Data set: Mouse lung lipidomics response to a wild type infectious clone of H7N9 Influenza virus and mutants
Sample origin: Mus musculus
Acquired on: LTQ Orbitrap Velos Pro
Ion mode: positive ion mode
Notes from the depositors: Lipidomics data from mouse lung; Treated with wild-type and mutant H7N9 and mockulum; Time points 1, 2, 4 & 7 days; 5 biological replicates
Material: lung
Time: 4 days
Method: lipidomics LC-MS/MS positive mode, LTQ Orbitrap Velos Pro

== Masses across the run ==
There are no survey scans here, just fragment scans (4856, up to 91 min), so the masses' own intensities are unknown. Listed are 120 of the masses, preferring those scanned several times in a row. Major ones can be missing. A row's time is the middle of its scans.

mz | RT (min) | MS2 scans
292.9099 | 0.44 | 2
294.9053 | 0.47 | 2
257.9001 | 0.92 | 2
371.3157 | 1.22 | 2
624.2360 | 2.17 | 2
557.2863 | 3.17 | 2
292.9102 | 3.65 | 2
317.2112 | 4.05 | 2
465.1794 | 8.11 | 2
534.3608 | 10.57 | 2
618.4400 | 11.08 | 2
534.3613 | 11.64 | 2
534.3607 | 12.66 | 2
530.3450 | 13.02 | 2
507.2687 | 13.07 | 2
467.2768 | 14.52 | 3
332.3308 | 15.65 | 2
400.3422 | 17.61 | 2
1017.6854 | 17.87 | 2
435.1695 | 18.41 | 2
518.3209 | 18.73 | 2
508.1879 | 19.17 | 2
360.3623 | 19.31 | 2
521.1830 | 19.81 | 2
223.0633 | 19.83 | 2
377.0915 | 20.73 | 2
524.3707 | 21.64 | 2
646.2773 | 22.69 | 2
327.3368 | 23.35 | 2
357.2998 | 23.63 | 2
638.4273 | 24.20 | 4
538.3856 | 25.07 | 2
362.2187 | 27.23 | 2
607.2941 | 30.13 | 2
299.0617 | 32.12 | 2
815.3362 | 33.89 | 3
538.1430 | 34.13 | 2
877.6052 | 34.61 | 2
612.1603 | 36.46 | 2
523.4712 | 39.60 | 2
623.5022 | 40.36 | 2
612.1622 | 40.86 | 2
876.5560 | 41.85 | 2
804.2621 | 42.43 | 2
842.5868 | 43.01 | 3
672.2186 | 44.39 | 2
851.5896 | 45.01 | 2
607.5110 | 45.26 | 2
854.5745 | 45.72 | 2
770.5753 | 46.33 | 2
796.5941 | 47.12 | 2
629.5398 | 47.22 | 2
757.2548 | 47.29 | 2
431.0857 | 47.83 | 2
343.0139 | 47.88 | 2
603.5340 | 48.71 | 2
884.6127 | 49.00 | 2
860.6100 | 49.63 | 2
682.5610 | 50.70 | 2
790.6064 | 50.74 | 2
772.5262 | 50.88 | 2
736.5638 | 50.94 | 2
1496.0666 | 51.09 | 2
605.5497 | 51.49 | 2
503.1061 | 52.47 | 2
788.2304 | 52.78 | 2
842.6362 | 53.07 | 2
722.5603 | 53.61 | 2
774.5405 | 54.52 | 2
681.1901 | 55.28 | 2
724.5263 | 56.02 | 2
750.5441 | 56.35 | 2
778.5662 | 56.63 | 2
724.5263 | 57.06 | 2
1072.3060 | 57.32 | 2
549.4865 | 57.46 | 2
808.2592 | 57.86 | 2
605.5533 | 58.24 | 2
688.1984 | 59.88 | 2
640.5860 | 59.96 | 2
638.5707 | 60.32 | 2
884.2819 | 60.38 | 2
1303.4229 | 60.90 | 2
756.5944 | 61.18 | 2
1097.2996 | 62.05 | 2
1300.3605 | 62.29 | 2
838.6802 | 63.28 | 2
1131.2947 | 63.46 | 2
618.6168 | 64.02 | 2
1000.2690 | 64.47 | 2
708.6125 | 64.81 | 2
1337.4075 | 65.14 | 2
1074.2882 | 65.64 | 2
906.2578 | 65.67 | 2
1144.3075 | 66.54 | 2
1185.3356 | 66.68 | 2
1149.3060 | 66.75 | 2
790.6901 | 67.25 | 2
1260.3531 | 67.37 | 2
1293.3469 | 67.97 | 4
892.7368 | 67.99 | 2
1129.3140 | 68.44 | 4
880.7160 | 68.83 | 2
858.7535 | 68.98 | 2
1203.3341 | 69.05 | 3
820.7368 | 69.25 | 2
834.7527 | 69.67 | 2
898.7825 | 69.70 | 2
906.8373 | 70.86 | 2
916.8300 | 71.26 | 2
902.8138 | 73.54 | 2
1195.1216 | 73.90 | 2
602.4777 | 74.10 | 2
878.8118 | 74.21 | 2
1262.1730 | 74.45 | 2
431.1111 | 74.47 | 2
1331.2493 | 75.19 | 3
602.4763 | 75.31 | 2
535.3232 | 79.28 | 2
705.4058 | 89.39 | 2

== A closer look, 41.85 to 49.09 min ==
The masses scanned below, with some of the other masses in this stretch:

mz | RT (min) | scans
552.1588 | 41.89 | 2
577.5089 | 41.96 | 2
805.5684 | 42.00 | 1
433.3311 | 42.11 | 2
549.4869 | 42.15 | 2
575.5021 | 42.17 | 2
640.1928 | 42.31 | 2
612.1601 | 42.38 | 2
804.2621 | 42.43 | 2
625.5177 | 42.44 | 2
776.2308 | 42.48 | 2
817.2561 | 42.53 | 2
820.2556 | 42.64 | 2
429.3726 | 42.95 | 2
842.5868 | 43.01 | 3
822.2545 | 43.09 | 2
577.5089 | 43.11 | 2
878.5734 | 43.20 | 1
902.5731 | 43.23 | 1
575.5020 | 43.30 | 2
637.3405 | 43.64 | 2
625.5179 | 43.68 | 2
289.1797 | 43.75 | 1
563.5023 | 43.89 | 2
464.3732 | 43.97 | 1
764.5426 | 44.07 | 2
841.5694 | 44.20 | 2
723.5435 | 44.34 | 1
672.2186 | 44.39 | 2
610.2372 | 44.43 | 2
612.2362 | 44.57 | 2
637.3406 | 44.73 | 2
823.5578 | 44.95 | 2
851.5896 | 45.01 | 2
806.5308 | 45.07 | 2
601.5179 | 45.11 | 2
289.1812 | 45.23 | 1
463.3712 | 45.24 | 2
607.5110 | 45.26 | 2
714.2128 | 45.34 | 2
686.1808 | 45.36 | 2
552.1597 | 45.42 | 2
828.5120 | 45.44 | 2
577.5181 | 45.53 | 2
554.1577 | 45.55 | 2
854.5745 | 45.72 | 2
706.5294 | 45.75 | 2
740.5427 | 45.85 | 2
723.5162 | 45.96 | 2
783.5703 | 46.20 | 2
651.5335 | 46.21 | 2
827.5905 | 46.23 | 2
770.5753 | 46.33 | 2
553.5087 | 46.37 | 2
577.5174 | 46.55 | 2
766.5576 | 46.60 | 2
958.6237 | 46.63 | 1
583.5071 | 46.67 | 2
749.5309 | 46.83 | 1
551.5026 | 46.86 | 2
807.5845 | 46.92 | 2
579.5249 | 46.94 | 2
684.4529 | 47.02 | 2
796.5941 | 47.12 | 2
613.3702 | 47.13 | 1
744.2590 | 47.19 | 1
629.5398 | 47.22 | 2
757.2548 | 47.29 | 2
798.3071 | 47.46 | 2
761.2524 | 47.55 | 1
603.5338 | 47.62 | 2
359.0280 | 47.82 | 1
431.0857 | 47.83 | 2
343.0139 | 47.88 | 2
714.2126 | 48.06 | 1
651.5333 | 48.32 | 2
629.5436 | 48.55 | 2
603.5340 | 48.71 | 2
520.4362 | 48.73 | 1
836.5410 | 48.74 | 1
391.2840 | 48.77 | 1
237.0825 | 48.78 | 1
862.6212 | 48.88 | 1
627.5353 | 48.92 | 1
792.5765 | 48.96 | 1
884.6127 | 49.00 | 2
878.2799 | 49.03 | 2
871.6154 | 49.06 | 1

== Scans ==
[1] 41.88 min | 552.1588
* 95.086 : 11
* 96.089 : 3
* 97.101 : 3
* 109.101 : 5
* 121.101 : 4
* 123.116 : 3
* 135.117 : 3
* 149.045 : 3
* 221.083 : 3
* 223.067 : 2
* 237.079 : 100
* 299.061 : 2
Small ions: 109.101 C8H13+, 95.086 C7H11+.

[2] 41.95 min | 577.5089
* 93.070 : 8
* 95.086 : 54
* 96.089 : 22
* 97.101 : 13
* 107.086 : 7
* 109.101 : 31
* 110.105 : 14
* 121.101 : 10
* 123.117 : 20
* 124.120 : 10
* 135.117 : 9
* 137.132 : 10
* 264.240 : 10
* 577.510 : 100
Small ions: 123.117 C9H15+, 121.101 C9H13+, 109.101 C8H13+, 97.101 C7H13+, 95.086 C7H11+.

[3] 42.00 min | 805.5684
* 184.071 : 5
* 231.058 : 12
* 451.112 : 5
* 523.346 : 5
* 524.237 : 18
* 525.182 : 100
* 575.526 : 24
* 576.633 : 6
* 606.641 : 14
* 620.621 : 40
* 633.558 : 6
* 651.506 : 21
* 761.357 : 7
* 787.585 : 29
Ion formula probably C42H82N2O10P+. Much of the strong signal is not assigned to this ion.

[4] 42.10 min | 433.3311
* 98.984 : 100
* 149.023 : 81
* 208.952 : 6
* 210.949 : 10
Ion formula probably C27H45O4+. Much of the strong signal is not assigned to this ion.

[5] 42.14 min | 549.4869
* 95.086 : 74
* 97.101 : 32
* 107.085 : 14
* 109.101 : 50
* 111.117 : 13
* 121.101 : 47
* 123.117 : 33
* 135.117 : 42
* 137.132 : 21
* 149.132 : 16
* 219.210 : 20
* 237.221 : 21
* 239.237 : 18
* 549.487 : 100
Peaks explained: 135.117 C10H15+, 123.117 C9H15+, 121.101 C9H13+, 109.101 C8H13+, 97.101 C7H13+, 95.086 C7H11+. Ion formula C35H65O4+; adduct and structure open. Confidence 0.99. Likely class: Glycerolipids.

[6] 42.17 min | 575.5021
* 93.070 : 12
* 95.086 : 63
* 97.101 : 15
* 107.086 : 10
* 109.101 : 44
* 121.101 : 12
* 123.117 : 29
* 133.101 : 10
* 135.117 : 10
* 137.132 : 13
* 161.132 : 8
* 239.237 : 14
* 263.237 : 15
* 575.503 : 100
Peaks explained: 263.237 C18H31O+, 123.117 C9H15+, 109.101 C8H13+, 95.086 C7H11+. Ion formula C37H67O4+; adduct and structure open. Confidence 0.99. Likely class: Glycerolipids.

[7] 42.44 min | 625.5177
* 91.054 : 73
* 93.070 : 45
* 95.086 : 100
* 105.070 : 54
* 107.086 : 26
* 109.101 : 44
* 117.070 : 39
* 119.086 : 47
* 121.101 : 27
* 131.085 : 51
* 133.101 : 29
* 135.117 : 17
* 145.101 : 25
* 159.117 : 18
Peaks explained: 105.070 C8H9+, 95.086 C7H11+, 91.054 C7H7+. C41H69O4+; most likely C41H70O5 as [M+H-H2O]+. No structure assigned. Confidence 0.98. Likely class: Glycerolipids.

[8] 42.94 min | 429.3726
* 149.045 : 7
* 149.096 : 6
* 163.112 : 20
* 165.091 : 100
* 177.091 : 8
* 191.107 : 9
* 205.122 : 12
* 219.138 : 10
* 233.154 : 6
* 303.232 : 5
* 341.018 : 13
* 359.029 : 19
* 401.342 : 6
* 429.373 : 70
Assigned ions: 219.138 C14H19O2+, 205.122 C13H17O2+, 191.107 C12H15O2+, 177.091 C11H13O2+, 165.091 C10H13O2+, 163.112 C11H15O+. Ion formula C29H49O2+; adduct and structure open. Confidence 0.99. Likely class: Prenol lipids.

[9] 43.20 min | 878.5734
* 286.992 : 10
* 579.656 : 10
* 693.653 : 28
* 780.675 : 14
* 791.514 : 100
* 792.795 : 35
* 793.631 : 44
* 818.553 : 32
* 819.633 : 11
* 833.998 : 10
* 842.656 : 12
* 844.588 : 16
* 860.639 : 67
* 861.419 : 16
Losses from the precursor: C2H4O2 to 818.553. Ion formula probably C45H85NO13P+. Much of the strong signal is not assigned to this ion.

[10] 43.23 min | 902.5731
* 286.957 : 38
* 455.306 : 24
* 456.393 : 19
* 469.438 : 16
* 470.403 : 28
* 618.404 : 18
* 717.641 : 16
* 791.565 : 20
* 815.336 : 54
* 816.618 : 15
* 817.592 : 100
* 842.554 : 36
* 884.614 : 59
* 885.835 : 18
Losses from the precursor: C2H4O2 to 842.554. Assigned product ions: 842.554 C45H81NO11P+, 791.565 C46H79O10+. Ion formula probably C47H85NO13P+.

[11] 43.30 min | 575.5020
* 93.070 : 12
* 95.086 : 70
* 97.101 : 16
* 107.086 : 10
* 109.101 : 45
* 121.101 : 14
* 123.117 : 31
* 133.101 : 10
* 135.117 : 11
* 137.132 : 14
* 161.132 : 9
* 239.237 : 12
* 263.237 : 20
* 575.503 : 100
Ion formula C37H67O4+; adduct and structure open. Confidence 0.99. Likely class: Glycerolipids.

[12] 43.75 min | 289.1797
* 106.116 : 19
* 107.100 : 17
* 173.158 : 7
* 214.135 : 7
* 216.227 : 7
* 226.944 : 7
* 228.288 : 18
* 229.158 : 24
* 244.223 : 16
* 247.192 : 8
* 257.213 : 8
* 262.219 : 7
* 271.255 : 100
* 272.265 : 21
Ion formula probably C18H25O3+. Much of the strong signal is not assigned to this ion.

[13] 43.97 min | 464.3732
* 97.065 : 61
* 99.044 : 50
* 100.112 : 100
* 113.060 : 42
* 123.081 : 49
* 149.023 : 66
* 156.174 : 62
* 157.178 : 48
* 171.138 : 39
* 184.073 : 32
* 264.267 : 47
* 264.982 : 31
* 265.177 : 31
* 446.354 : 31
Small ions: 156.174 C10H22N+, 123.081 C8H11O+, 113.060 C6H9O2+, 100.112 C6H14N+, 97.065 C6H9O+.

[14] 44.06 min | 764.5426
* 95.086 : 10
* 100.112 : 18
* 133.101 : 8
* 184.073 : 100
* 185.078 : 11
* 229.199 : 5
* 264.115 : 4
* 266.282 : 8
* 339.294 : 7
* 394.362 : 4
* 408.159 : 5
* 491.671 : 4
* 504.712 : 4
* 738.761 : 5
Fragments: 184.073 C5H15NO4P+, 100.112 C6H14N+, 95.086 C7H11+. [M+H]+ of PS 34:0, C40H78NO10P. Confidence 0.93.

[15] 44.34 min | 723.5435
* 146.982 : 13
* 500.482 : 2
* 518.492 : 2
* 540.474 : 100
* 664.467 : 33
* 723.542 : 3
Assigned ions: 664.467 C36H68NNaO6P+, 540.474 C34H63NNaO2+, 146.982 C2H5NaO4P+. [M+Na]+ of SM 34:2;O2, C39H77N2O6P. Confidence 0.99.

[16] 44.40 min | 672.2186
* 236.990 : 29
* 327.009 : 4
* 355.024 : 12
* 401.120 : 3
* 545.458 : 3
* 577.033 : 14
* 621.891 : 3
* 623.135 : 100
Reads as siloxane background ion. This scan alone may not settle the call. Confidence 0.93.

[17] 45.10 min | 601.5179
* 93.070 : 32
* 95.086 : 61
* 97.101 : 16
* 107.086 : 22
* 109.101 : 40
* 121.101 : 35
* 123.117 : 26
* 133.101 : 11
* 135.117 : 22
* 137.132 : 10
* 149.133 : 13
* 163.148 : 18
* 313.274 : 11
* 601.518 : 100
Fragment formulas: 135.117 C10H15+, 123.117 C9H15+, 121.101 C9H13+, 109.101 C8H13+, 95.086 C7H11+, 93.070 C7H9+. C39H69O4+; most likely C39H70O5 as [M+H-H2O]+. No structure assigned. Confidence 0.96. Likely class: Glycerolipids.

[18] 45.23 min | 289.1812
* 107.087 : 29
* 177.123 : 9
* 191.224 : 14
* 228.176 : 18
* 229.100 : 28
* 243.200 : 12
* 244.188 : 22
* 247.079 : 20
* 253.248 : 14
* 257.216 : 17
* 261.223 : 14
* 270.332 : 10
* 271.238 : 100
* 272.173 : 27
Unknown.

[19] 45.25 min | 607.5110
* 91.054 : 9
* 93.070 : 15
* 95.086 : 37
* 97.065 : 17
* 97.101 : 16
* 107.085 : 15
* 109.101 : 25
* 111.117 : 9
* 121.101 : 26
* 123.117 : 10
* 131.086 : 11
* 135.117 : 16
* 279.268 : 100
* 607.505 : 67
Small ions: 121.101 C9H13+, 109.101 C8H13+, 97.101 C7H13+, 97.065 C6H9O+, 95.086 C7H11+. Formula candidates: C34H71O8+ 0.23.

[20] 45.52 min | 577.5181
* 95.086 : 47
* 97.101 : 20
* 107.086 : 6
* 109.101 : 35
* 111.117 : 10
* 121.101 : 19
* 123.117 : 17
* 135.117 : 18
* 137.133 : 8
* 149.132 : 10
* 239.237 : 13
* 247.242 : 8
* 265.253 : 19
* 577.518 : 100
Fragments: 109.101 C8H13+, 95.086 C7H11+. Ion formula C37H69O4+; adduct and structure open. Confidence 1.00. Likely class: Glycerolipids.

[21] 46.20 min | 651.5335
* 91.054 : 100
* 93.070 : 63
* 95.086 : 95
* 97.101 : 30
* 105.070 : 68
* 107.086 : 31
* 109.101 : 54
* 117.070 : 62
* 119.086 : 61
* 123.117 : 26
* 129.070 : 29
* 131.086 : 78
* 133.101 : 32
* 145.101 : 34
Fragment formulas: 131.086 C10H11+, 95.086 C7H11+, 91.054 C7H7+. C43H71O4+; most likely C43H72O5 as [M+H-H2O]+. No structure assigned. Confidence 0.95. Likely class: Glycerolipids.

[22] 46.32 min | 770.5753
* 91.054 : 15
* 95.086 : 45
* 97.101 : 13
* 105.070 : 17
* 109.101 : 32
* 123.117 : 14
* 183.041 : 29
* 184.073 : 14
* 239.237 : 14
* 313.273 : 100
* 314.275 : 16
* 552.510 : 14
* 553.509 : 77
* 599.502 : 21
Small ions: 123.117 C9H15+, 109.101 C8H13+, 105.070 C8H9+, 95.086 C7H11+, 91.054 C7H7+.

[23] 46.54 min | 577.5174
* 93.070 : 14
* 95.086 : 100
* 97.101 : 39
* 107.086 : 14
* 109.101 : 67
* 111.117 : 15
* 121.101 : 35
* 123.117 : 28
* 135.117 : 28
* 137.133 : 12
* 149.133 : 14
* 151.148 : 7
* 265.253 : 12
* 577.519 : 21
Fragment formulas: 135.117 C10H15+, 123.117 C9H15+, 121.101 C9H13+, 109.101 C8H13+, 97.101 C7H13+, 95.086 C7H11+. Ion formula C37H69O4+; adduct and structure open. Confidence 1.00. Likely class: Glycerolipids.

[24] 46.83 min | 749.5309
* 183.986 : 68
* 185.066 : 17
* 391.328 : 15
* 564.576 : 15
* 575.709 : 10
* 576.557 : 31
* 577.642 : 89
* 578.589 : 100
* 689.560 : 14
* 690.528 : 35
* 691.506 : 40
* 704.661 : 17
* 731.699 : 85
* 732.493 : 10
Ion formula probably C40H78O10P+. Another ion of the same compound would help confirm this.

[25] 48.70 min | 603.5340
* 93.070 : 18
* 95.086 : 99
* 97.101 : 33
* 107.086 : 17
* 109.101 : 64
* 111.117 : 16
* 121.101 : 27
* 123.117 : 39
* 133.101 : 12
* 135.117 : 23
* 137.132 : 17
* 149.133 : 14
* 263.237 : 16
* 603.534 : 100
Assigned ions: 135.117 C10H15+, 123.117 C9H15+, 121.101 C9H13+, 109.101 C8H13+, 97.101 C7H13+, 95.086 C7H11+. Ion formula C39H71O4+; adduct and structure open. Confidence 1.00. Likely class: Glycerolipids.

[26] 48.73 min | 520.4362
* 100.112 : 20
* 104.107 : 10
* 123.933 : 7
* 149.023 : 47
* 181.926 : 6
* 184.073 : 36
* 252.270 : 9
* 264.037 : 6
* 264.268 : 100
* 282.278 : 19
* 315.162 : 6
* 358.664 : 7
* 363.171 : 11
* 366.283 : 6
Small ions: 104.107 C5H14NO+, 100.112 C6H14N+.

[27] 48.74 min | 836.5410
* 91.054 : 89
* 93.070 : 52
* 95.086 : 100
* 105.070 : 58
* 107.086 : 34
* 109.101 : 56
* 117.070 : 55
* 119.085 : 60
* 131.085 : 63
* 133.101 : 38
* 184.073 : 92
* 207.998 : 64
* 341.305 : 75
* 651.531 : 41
Assigned ions: 184.073 C5H15NO4P+, 95.086 C7H11+. [M+H]+ of PS 40:6, C46H78NO10P. Confidence 0.96.

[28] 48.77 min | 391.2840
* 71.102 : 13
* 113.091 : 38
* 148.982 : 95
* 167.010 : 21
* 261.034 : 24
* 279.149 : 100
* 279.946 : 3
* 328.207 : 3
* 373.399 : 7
Ion formula probably C24H39O4+. This scan alone may not settle the call. Much of the strong signal is not assigned to this ion.

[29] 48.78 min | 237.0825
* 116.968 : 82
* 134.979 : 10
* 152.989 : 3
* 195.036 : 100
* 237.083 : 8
Reads as inorganic or metal-containing ion. Confidence 0.93.

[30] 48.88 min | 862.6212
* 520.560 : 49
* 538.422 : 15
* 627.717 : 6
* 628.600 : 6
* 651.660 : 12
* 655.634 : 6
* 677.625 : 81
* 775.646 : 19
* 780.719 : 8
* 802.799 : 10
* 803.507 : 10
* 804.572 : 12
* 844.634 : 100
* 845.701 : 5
Ion formula probably C46H88NO13+. This scan alone may not settle the call.

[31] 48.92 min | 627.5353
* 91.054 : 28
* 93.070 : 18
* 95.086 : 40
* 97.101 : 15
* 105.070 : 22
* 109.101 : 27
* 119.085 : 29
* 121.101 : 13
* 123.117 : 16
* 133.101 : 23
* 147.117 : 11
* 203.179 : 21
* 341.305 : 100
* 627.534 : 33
Assigned ions: 341.305 C21H41O3+, 119.085 C9H11+, 95.086 C7H11+, 91.054 C7H7+. C41H71O4+; most likely C41H72O5 as [M+H-H2O]+. No structure assigned. Confidence 0.95. Likely class: Glycerolipids.

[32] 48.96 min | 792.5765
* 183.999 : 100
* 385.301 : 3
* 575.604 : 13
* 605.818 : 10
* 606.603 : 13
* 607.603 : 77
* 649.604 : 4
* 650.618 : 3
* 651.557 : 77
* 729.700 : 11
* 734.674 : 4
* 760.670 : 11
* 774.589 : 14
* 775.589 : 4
Losses from the precursor: C2H8NO4P to 651.557. Ion formula probably C42H83NO10P+. This scan alone may not settle the call. Confidence 0.74.

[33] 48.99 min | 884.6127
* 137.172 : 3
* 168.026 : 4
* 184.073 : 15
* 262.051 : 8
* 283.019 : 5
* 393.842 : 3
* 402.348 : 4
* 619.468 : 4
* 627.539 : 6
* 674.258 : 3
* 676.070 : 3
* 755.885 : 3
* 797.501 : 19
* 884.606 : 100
Assigned ions: 619.468 C34H68O7P+, 184.073 C5H15NO4P+. Fragments are those of a phosphatidylcholine. Mass fits PC 44:9, C52H86NO8P, as [M+H]+.

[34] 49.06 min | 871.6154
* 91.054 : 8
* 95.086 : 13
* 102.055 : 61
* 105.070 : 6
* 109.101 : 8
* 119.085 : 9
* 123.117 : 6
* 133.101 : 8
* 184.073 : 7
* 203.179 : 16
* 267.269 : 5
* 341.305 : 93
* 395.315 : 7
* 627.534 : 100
Small ions: 119.085 C9H11+, 109.101 C8H13+, 102.055 C4H8NO2+, 95.086 C7H11+, 91.054 C7H7+.

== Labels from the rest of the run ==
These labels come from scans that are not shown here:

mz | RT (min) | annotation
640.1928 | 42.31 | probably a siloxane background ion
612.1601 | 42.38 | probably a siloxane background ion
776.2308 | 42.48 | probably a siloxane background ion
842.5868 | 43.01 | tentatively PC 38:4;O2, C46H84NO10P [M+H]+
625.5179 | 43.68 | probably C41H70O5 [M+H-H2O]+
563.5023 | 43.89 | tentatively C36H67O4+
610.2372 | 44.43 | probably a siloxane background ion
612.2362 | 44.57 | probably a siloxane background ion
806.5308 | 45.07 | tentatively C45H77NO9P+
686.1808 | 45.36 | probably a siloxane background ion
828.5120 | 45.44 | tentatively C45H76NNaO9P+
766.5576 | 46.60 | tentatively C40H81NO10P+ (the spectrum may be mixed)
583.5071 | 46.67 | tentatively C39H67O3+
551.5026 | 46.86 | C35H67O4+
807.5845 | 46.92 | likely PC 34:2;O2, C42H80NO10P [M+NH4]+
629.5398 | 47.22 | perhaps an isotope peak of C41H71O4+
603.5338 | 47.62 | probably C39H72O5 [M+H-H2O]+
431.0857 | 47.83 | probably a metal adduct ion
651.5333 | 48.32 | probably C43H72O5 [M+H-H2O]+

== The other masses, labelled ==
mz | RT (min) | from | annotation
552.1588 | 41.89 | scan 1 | unassigned
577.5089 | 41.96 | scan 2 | unassigned
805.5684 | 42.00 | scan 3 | tentatively C42H82N2O10P+ (the spectrum may be mixed)
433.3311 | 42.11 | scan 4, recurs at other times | tentatively C27H45O4+ (the spectrum may be mixed) (perhaps background, or a peak's tail)
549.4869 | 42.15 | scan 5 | C35H65O4+
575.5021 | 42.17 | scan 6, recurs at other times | C37H67O4+ (perhaps background, or a peak's tail)
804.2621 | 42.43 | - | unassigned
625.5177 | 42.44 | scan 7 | probably C41H70O5 [M+H-H2O]+
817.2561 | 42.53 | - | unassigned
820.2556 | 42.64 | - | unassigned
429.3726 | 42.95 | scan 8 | C29H49O2+
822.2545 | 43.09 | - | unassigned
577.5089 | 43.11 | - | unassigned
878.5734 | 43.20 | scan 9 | tentatively C45H85NO13P+ (the spectrum may be mixed)
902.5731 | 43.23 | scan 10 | tentatively C47H85NO13P+
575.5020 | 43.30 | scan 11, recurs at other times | C37H67O4+ (perhaps background, or a peak's tail)
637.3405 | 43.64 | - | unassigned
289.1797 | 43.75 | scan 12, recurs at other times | tentatively C18H25O3+ (the spectrum may be mixed) (perhaps background, or a peak's tail)
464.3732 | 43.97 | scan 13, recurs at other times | unassigned (perhaps background, or a peak's tail)
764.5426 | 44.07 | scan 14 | PS 34:0, C40H78NO10P [M+H]+
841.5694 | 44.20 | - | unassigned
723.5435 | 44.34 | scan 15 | SM 34:2;O2, C39H77N2O6P [M+Na]+
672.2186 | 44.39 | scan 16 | probably a siloxane background ion
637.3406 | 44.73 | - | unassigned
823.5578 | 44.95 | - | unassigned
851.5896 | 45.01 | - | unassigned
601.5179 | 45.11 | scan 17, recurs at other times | probably C39H70O5 [M+H-H2O]+ (perhaps background, or a peak's tail)
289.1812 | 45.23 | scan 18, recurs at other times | unassigned (perhaps background, or a peak's tail)
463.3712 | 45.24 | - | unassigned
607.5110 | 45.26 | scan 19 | unassigned
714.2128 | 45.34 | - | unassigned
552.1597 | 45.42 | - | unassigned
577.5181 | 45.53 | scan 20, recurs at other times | C37H69O4+ (perhaps background, or a peak's tail)
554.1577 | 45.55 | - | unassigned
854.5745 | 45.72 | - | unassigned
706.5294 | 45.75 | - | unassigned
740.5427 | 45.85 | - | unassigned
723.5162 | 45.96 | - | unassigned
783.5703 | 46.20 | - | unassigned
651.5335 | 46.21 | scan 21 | probably C43H72O5 [M+H-H2O]+
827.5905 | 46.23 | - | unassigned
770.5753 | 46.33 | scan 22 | unassigned
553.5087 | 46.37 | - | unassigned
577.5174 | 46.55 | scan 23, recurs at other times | C37H69O4+ (perhaps background, or a peak's tail)
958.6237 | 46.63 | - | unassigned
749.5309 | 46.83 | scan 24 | tentatively C40H78O10P+
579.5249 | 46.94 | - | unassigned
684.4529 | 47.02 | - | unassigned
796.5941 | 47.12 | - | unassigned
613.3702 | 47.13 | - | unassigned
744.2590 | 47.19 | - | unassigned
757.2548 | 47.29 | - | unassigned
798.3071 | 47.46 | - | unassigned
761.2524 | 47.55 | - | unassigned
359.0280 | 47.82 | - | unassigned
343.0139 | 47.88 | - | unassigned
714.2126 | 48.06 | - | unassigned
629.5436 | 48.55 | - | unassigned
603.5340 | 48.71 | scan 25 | C39H71O4+
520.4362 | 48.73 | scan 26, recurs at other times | unassigned (perhaps background, or a peak's tail)
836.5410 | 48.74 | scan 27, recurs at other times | PS 40:6, C46H78NO10P [M+H]+ (perhaps background, or a peak's tail)
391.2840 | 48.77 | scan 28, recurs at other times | tentatively C24H39O4+ (the spectrum may be mixed) (perhaps background, or a peak's tail)
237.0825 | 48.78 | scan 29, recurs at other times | probably an inorganic or metal-containing ion (perhaps background, or a peak's tail)
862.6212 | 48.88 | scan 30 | tentatively C46H88NO13+
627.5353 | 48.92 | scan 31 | probably C41H72O5 [M+H-H2O]+
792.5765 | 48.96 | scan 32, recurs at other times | tentatively C42H83NO10P+ (perhaps background, or a peak's tail)
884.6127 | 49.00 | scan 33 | PC 44:9, C52H86NO8P [M+H]+
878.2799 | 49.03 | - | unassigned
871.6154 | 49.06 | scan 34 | unassigned